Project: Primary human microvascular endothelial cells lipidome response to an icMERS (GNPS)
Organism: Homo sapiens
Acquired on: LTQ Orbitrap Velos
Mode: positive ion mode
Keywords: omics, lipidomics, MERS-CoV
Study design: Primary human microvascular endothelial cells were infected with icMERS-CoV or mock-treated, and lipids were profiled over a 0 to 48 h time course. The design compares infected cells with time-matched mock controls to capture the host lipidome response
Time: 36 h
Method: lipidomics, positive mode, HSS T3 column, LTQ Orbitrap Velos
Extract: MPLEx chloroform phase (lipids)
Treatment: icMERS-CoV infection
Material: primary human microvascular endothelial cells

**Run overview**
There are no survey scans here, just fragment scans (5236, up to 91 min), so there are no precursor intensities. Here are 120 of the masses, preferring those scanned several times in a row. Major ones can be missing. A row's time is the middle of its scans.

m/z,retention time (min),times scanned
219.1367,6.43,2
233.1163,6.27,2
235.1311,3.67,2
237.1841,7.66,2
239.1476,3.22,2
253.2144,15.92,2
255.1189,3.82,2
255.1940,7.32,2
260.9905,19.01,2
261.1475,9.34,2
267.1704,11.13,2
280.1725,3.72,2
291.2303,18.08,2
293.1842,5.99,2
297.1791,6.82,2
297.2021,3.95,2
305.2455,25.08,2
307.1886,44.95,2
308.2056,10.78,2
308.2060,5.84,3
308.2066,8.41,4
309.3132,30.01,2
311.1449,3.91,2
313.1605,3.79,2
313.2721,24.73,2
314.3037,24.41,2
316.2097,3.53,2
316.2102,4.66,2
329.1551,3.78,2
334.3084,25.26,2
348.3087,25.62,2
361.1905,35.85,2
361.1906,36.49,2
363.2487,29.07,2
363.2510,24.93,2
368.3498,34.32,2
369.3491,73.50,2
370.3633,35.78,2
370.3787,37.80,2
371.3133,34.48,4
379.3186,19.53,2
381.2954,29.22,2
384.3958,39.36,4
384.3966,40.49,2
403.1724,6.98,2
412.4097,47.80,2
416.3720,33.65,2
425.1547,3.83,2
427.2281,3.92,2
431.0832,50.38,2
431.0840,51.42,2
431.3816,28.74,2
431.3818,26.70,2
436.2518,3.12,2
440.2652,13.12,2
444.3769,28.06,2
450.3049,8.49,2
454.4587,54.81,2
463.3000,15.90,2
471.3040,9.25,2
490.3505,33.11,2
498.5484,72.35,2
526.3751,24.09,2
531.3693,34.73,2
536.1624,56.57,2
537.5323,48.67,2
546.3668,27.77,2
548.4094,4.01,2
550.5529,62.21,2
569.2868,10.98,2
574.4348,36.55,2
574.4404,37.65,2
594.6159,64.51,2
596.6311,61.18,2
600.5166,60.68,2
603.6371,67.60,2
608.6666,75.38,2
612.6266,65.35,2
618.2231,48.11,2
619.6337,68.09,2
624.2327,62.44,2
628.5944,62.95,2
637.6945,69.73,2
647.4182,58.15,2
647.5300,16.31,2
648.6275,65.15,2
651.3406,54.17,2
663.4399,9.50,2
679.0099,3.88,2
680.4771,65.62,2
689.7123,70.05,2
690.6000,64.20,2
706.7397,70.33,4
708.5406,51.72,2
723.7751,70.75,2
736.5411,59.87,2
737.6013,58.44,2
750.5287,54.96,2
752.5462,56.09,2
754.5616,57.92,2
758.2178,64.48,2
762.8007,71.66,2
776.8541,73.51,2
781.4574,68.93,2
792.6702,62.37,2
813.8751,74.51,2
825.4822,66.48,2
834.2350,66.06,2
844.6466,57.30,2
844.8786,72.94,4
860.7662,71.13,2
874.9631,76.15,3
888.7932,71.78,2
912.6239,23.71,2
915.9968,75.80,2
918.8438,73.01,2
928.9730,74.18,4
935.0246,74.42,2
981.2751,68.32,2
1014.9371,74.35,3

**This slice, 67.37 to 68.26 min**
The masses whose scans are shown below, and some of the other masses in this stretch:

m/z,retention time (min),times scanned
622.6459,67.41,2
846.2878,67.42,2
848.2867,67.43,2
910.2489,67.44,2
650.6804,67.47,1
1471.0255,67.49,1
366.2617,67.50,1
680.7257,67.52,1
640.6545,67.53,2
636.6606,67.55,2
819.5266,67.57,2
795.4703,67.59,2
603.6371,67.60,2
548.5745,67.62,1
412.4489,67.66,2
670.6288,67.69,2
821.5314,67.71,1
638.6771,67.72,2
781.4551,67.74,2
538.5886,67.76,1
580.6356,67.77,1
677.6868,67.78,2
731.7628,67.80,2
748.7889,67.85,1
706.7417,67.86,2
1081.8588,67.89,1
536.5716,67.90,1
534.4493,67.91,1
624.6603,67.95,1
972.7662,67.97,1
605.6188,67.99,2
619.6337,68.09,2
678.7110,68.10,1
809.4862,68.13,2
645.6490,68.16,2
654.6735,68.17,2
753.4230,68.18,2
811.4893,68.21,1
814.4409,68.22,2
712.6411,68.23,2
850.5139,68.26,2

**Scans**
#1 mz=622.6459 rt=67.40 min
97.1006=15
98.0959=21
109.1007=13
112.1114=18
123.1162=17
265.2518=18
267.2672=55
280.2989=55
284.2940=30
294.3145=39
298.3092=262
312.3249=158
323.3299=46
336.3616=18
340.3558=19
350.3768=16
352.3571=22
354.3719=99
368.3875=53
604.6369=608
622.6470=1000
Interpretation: Likely formula C41H83NO2 ([M+H]+, ion C41H84NO2+). Confidence 0.87.
Peak formulas, by exact mass:
267.2672 C18H35O+
280.2989 C19H38N+
284.2940 C18H38NO+
294.3145 C20H40N+
298.3092 C19H40NO+
312.3249 C20H42NO+
323.3299 C22H43O+
354.3719 C23H48NO+
368.3875 C24H50NO+
604.6369 C41H82NO+
622.6470 precursor

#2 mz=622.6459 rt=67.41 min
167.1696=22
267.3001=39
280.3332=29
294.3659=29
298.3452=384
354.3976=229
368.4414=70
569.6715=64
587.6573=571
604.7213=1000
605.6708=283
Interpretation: Composition C41H84NO2+; not identified further. This scan alone may not settle the call. Much of the strong signal is not assigned to this ion.

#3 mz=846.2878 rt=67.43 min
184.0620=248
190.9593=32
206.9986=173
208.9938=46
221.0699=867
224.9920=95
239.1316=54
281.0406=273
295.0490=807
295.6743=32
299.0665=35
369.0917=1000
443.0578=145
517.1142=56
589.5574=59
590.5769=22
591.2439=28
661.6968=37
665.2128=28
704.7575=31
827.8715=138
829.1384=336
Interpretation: Likely siloxane background ion. This scan alone may not settle the call. Confidence 0.93.

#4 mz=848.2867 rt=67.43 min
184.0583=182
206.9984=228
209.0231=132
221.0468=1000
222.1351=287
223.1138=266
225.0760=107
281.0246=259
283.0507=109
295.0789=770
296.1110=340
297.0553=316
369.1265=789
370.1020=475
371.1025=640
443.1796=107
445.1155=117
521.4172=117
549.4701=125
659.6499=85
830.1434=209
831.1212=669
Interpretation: Likely siloxane background ion. This scan alone may not settle the call. Confidence 0.93.

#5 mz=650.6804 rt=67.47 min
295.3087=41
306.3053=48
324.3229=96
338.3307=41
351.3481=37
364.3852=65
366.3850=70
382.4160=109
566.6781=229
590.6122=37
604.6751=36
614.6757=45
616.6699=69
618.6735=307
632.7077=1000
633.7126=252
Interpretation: Likely inorganic or metal-containing ion. Confidence 0.65.

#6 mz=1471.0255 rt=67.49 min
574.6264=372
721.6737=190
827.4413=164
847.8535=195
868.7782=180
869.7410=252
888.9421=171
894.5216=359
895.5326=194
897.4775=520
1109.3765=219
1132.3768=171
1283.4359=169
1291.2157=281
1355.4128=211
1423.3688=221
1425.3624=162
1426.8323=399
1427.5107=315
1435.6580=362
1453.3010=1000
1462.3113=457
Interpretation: Ion formula probably C81H150NO17P2+. This scan alone may not settle the call. Much of the strong signal is not assigned to this ion.

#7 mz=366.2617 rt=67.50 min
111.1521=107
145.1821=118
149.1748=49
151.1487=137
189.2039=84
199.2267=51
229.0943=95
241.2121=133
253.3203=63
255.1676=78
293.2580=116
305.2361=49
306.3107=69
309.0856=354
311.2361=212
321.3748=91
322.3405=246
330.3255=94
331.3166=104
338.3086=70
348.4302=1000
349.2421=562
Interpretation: Ion formula probably C21H36NO4+.

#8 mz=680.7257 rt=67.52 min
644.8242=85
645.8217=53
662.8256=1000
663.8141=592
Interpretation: Likely inorganic or metal-containing ion. This scan alone may not settle the call. Confidence 0.78.

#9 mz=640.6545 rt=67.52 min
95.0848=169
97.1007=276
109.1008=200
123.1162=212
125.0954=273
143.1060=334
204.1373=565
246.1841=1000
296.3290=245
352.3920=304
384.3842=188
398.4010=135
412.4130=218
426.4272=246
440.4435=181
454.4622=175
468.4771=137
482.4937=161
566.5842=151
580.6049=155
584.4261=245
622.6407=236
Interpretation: Ranked ion formulas (unconfirmed): C41H86NO3+ 0.82. If right, neutral C41H85NO3, [M+H]+. If C41H86NO3+: assigned product ions: 566.5842 C37H76NO2+, 482.4937 C31H64NO2+, 468.4771 C30H62NO2+, 454.4622 C29H60NO2+, 440.4435 C28H58NO2+, 426.4272 C27H56NO2+, 412.4130 C26H54NO2+, 352.3920 C24H50N+, 296.3290 C20H42N+, 143.1060 C8H15O2+, 125.0954 C8H13O+, 123.1162 C9H15+, 109.1008 C8H13+, 97.1007 C7H13+, 95.0848 C7H11+. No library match.

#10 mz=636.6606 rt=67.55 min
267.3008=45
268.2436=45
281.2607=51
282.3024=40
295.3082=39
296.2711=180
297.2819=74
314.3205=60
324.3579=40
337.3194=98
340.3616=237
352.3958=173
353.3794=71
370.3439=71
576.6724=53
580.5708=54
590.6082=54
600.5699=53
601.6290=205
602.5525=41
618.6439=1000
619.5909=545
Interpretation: Ion formula probably C42H86NO2+.

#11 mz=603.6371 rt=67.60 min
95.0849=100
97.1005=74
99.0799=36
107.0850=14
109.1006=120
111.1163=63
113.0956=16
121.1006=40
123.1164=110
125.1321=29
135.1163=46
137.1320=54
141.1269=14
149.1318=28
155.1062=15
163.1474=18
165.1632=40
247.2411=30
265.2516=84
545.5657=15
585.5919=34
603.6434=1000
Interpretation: Low-mass fragments fit 165.1632 C12H21+, 163.1474 C12H19+, 155.1062 C9H15O2+, 149.1318 C11H17+, 141.1269 C9H17O+, 137.1320 C10H17+, 135.1163 C10H15+, 125.1321 C9H17+, 123.1164 C9H15+, 121.1006 C9H13+, 111.1163 C8H15+, 109.1006 C8H13+, 107.0850 C8H11+, 97.1005 C7H13+, 95.0849 C7H11+. Ranked ion formulas (unconfirmed): C42H83O+ 0.40. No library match.

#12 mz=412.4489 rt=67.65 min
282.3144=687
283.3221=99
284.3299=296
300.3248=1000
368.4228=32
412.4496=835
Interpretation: Likely formula C27H58NO ([M]+, ion C27H58NO+). Confidence 0.92. Class: Organonitrogen compounds.
Peak formulas, by exact mass:
282.3144 C19H40N+
284.3299 C19H42N+
300.3248 C19H42NO+
412.4496 precursor

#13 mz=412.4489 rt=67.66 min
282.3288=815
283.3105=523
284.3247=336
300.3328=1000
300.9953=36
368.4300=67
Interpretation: Composition C27H58NO+; not identified further. This scan alone may not settle the call. Much of the strong signal is not assigned to this ion.

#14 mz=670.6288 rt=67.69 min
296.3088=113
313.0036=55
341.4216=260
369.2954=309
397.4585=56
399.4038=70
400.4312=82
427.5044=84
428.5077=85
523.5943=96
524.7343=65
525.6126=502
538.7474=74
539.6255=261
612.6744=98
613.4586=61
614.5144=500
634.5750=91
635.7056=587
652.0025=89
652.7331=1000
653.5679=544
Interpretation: Likely inorganic or metal-containing ion. Confidence 0.65.

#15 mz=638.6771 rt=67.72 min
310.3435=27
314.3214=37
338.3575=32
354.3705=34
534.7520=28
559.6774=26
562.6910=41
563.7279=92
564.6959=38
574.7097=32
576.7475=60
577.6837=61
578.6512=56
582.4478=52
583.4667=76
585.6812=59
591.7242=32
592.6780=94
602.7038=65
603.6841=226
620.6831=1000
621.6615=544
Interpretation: Likely formula C42H84O2 ([M+NH4]+, ion C42H88NO2+).

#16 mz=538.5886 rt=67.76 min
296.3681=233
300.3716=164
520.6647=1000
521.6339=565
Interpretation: Likely inorganic or metal-containing ion. Confidence 0.80.

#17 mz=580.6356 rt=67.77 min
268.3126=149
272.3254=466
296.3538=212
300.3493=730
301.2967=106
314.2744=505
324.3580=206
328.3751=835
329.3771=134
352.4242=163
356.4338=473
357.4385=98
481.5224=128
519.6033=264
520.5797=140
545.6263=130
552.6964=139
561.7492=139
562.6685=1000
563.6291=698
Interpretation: Composition C39H82NO+; not identified further. This scan alone may not settle the call.

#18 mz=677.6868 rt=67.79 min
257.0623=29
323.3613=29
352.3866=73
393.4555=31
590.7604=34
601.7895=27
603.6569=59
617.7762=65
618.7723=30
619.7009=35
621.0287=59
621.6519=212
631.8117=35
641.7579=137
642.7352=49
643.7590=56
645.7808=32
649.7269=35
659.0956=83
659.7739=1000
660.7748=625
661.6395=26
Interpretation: Likely inorganic or metal-containing ion. Confidence 0.65.

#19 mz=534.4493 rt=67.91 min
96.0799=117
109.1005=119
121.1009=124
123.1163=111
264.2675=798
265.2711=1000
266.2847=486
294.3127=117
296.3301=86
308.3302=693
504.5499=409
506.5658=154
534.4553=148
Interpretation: Low-mass fragments fit 123.1163 C9H15+, 121.1009 C9H13+, 109.1005 C8H13+, 96.0799 C6H10N+. Formula: undetermined. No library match.

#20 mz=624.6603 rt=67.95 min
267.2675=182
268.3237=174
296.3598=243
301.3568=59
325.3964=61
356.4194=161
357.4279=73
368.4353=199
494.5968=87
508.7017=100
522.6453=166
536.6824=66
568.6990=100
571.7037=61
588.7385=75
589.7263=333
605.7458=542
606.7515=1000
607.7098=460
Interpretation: Likely inorganic or metal-containing ion. Confidence 0.65.

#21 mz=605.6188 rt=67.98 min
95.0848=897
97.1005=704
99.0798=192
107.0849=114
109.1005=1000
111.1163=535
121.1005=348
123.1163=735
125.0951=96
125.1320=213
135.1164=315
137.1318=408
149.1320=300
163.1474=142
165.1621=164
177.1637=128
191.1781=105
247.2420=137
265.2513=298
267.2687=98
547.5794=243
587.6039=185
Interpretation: Likely formula C41H80O2 ([M+H]+, ion C41H81O2+). Confidence 0.76.
Peak formulas, by exact mass:
95.0848 C7H11+
97.1005 C7H13+
99.0798 C6H11O+
107.0849 C8H11+
109.1005 C8H13+
111.1163 C8H15+
121.1005 C9H13+
123.1163 C9H15+
125.0951 C8H13O+
125.1320 C9H17+
135.1164 C10H15+
137.1318 C10H17+
149.1320 C11H17+
163.1474 C12H19+
165.1621 C12H21+
177.1637 C13H21+
191.1781 C14H23+
247.2420 C18H31+
265.2513 C18H33O+
547.5794 C38H75O+

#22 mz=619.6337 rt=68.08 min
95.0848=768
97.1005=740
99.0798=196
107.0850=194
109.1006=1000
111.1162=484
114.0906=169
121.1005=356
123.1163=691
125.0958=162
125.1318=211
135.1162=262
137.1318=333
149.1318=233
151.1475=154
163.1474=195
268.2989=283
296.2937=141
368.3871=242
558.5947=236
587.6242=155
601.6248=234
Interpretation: Likely formula C42H82O2 ([M+H]+, ion C42H83O2+). Confidence 0.83.
Peak formulas, by exact mass:
95.0848 C7H11+
97.1005 C7H13+
99.0798 C6H11O+
107.0850 C8H11+
109.1006 C8H13+
111.1162 C8H15+
121.1005 C9H13+
123.1163 C9H15+
125.0958 C8H13O+
125.1318 C9H17+
135.1162 C10H15+
137.1318 C10H17+
149.1318 C11H17+
151.1475 C11H19+
163.1474 C12H19+
601.6248 C42H81O+

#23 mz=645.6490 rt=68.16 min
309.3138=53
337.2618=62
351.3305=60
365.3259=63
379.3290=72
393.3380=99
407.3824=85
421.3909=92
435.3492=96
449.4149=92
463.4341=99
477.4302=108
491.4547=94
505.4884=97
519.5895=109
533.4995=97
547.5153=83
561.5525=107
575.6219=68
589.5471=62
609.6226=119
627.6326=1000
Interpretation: Ion formula probably C44H85O2+. This scan alone may not settle the call.

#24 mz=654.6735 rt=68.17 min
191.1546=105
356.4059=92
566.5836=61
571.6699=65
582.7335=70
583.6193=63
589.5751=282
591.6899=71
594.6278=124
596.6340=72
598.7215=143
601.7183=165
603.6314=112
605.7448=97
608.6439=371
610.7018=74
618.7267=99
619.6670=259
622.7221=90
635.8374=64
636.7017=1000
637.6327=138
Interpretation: Likely inorganic or metal-containing ion. Confidence 0.65.

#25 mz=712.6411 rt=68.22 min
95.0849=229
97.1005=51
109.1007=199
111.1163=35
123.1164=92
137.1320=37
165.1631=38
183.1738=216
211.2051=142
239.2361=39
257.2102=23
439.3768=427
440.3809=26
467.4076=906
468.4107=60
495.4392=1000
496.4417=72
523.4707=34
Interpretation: [M+NH4]+ of TG 40:0, C43H82O6 (rule-based lipid annotation). Only the total of carbons and double bonds is known.
Peak formulas, by exact mass:
95.0849 C7H11+
97.1005 C7H13+
109.1007 C8H13+
123.1164 C9H15+
183.1738 C12H23O+
211.2051 C14H27O+
439.3768 C27H51O4+
467.4076 C29H55O4+
495.4392 C31H59O4+

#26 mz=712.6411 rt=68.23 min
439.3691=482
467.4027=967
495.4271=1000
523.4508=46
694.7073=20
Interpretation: Composition C43H86NO6+; not identified further.

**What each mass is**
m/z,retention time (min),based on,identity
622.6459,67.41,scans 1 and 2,probably C41H83NO2 [M+H]+
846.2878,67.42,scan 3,probably a siloxane background ion
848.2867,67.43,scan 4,probably a siloxane background ion
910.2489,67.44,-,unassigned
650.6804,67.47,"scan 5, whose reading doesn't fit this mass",unassigned
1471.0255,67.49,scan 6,tentatively C81H150NO17P2+ (the spectrum may be mixed)
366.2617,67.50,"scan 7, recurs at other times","tentatively C21H36NO4+ (perhaps background, or a peak's tail)"
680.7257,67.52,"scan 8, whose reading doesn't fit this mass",unassigned
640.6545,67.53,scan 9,unassigned
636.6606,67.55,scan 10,tentatively C42H86NO2+
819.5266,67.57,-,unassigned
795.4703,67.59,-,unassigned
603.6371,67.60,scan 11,unassigned
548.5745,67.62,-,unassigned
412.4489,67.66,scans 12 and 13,probably C27H58NO [M]+
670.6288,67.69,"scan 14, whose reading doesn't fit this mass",unassigned
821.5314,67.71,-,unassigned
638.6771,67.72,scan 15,probably C42H84O2 [M+NH4]+
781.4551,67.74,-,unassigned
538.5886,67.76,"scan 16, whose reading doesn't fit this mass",unassigned
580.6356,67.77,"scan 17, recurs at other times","probably C39H82NO+ (perhaps background, or a peak's tail)"
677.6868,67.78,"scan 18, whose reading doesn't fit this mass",unassigned
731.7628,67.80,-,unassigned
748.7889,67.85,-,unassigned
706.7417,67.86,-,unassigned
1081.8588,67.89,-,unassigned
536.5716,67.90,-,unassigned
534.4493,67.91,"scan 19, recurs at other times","unassigned (perhaps background, or a peak's tail)"
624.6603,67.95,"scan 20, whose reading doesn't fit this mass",unassigned
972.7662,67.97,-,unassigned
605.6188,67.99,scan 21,probably C41H80O2 [M+H]+
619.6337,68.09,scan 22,probably C42H82O2 [M+H]+
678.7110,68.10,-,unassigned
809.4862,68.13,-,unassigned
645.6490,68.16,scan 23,tentatively C44H85O2+
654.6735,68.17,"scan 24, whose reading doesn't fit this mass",unassigned
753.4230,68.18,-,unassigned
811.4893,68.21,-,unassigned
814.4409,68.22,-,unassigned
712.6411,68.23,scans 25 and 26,"TG 40:0, C43H82O6 [M+NH4]+"
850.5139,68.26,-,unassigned